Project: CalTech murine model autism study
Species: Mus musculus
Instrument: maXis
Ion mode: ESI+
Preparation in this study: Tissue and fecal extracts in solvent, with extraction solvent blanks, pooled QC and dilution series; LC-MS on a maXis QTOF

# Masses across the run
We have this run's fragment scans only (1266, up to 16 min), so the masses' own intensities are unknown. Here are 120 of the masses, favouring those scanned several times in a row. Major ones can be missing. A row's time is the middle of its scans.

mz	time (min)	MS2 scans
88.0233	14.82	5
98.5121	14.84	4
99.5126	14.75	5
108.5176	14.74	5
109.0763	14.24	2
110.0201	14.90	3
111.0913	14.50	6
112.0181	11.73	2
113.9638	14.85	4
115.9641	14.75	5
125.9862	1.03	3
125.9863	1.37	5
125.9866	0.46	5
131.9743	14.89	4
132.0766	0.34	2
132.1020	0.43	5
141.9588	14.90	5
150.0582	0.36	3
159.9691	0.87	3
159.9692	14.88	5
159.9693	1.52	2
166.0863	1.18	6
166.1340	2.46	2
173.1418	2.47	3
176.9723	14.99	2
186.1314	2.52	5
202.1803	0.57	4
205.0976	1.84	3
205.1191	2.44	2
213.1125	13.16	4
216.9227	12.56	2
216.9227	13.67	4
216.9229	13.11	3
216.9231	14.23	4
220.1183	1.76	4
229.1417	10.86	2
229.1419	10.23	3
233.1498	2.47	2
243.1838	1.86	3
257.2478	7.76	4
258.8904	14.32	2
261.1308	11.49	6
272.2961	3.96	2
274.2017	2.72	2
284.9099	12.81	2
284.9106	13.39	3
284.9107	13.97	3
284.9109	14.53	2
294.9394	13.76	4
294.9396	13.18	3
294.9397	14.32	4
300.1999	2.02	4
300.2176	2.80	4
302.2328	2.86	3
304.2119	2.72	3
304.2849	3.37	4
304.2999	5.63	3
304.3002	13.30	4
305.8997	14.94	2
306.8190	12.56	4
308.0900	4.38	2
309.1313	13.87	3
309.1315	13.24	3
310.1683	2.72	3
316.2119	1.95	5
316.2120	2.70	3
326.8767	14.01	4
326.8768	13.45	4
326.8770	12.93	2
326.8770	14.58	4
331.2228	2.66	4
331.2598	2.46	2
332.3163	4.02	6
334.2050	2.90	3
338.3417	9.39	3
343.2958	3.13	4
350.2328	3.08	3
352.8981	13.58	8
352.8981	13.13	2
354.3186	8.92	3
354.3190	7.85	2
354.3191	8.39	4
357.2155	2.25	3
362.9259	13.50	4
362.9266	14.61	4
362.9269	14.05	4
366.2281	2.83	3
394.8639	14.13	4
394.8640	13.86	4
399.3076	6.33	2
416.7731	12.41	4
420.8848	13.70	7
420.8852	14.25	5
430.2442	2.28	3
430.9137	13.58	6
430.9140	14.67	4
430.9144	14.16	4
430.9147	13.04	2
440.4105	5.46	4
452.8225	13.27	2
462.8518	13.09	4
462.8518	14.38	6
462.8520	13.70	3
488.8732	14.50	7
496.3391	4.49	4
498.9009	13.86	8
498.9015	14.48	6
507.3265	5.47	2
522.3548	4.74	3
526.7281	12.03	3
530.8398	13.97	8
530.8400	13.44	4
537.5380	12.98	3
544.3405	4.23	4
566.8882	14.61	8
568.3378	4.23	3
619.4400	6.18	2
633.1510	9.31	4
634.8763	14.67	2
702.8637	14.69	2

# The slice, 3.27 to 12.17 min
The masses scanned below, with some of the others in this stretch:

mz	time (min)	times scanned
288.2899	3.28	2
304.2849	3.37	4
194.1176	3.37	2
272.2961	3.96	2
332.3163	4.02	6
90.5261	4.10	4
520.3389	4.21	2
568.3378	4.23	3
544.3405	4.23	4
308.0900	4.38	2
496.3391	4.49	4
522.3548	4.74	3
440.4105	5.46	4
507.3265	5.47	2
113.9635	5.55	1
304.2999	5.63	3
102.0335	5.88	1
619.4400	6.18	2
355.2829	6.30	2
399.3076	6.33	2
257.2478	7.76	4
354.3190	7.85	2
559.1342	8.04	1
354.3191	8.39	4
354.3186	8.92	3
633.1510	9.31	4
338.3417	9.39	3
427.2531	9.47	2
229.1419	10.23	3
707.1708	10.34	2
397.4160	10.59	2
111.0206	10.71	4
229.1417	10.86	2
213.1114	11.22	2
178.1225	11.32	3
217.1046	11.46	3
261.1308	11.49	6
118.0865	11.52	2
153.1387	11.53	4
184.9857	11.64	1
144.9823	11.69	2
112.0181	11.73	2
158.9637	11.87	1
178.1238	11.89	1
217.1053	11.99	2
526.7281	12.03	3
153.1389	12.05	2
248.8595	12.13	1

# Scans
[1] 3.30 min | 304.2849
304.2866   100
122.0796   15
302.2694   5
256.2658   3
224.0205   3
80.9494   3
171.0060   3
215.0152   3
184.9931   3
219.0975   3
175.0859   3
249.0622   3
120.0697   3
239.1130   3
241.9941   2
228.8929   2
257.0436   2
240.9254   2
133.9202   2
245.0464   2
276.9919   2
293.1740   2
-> Best ion formula, uncertain: C17H38NO3+. A better scan would help confirm this.

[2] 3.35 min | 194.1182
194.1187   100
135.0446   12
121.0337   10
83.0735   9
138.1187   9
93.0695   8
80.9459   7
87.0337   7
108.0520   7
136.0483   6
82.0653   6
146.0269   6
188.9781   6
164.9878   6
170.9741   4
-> Best ion formula, uncertain: C11H16NO2+. A better scan would help confirm this.

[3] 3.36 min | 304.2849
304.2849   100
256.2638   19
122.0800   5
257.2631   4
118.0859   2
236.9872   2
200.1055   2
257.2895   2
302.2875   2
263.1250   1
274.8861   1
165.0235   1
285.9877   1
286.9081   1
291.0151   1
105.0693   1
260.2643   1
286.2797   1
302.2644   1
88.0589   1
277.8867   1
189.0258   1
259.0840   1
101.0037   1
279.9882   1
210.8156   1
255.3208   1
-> Best ion formula, uncertain: C17H38NO3+. A better scan would help confirm this. Confidence 0.78.
Fragment ions: 105.0693: C8H9+; 118.0859: C5H12NO2+; 122.0800: C4H12NO3+; 256.2638: C16H34NO+; 304.2849: precursor

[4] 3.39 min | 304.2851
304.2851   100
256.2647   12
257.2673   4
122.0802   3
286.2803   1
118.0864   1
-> Tentatively N,N-bis(2-hydroxyethyl)tridecan-1-amine oxide, CCCCCCCCCCCCC[N+]([O-])(CCO)CCO or a related isomer (C17H37NO3, [M+H]+). Confidence 0.52. Class: Organonitrogen compounds.
Fragment ions: 118.0864: C5H12NO2+; 122.0802: C4H12NO3+; 256.2647: C16H34NO+; 304.2851: precursor
Structure candidates for C17H37NO3 [M+H]+, most likely first: N,N-bis(2-hydroxyethyl)tridecan-1-amine oxide, CCCCCCCCCCCCC[N+]([O-])(CCO)CCO 40%; none of these 60%

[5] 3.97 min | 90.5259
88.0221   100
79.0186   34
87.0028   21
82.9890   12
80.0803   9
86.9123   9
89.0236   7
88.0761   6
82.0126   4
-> No confident match or formula.

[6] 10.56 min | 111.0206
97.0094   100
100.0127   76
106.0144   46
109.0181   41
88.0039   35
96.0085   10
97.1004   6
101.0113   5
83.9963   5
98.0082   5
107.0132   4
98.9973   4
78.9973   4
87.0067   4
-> Not annotated.

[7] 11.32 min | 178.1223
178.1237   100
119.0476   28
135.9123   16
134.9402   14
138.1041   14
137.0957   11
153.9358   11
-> Best ion formula, uncertain: C11H16NO+. Confidence 0.82.
Fragment ions: 119.0476: C8H7O+; 137.0957: C9H13O+; 178.1237: precursor

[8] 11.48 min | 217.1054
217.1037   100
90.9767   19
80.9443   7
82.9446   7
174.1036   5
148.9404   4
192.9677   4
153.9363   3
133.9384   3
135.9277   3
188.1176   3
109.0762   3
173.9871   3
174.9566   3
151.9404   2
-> Reads as inorganic or metal-containing ion. A better scan would help confirm this. Confidence 0.78.

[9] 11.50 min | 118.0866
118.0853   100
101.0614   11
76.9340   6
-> Best ion formula, uncertain: C5H12NO2+. A better scan would help confirm this.

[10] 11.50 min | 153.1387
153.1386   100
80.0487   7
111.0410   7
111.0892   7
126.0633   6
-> Composition C9H17N2+; not identified further.

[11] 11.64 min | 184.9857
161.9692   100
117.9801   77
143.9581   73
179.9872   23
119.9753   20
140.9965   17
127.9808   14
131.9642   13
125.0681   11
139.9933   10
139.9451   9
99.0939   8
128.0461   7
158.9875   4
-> Reads as inorganic or metal-containing ion. A better scan would help confirm this. Confidence 0.75.

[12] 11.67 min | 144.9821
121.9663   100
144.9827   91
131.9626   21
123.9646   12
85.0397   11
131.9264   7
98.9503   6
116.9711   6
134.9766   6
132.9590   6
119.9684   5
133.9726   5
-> Reads as inorganic or metal-containing ion. Confidence 0.80.

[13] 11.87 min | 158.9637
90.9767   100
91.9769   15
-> Reads as salt cluster ion. A better scan would help confirm this. Confidence 0.89.

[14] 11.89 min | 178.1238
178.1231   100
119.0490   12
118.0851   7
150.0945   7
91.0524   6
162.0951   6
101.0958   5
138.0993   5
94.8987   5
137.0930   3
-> Composition C11H16NO+; not identified further. A better scan would help confirm this.

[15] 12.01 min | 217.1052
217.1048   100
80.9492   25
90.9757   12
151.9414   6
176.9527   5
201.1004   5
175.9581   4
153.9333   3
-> Reads as inorganic or metal-containing ion. Confidence 0.80.

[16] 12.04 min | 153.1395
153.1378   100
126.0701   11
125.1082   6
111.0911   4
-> Best ion formula, uncertain: C9H17N2+. A better scan would help confirm this.

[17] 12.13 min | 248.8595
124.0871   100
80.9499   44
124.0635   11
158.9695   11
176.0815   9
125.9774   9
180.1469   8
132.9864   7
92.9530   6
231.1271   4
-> Reads as inorganic or metal-containing ion. A better scan would help confirm this. Confidence 0.78.

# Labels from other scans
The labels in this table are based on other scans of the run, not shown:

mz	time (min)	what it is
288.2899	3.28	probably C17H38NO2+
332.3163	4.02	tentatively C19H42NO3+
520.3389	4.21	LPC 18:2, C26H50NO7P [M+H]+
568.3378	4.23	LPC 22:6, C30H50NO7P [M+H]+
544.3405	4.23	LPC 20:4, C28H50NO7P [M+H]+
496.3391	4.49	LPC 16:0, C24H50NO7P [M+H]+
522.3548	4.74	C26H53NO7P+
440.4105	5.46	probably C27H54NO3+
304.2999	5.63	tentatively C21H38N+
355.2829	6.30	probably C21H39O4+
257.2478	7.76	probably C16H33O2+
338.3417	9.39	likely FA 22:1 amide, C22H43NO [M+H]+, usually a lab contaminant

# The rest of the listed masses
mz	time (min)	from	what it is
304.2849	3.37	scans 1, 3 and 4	tentatively N,N-bis(2-hydroxyethyl)tridecan-1-amine oxide or an isomer, C17H37NO3 [M+H]+, usually a lab contaminant
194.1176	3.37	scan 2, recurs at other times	tentatively C11H16NO2+ (perhaps background, or a peak's tail)
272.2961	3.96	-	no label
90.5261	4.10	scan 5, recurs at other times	no label (perhaps background, or a peak's tail)
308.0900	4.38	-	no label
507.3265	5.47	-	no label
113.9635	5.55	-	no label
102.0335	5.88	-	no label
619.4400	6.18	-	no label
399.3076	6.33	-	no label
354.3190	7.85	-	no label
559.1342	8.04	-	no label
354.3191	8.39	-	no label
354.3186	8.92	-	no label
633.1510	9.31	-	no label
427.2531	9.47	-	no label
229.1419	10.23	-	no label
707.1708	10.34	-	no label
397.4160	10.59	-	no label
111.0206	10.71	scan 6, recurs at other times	no label (perhaps background, or a peak's tail)
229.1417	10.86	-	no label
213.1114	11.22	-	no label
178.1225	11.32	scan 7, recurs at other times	tentatively C11H16NO+ (perhaps background, or a peak's tail)
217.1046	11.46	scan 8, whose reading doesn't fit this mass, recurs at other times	no label (perhaps background, or a peak's tail)
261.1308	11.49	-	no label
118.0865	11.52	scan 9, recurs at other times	tentatively C5H12NO2+ (perhaps background, or a peak's tail)
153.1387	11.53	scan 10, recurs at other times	probably C9H17N2+ (perhaps background, or a peak's tail)
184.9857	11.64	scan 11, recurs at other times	probably an inorganic or metal-containing ion (perhaps background, or a peak's tail)
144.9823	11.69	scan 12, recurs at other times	probably an inorganic or metal-containing ion (perhaps background, or a peak's tail)
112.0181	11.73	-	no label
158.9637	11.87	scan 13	probably a salt cluster ion
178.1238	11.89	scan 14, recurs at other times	probably C11H16NO+ (perhaps background, or a peak's tail)
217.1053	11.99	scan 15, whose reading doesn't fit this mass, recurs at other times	no label (perhaps background, or a peak's tail)
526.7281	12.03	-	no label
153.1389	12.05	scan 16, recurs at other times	tentatively C9H17N2+ (perhaps background, or a peak's tail)
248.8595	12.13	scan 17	probably an inorganic or metal-containing ion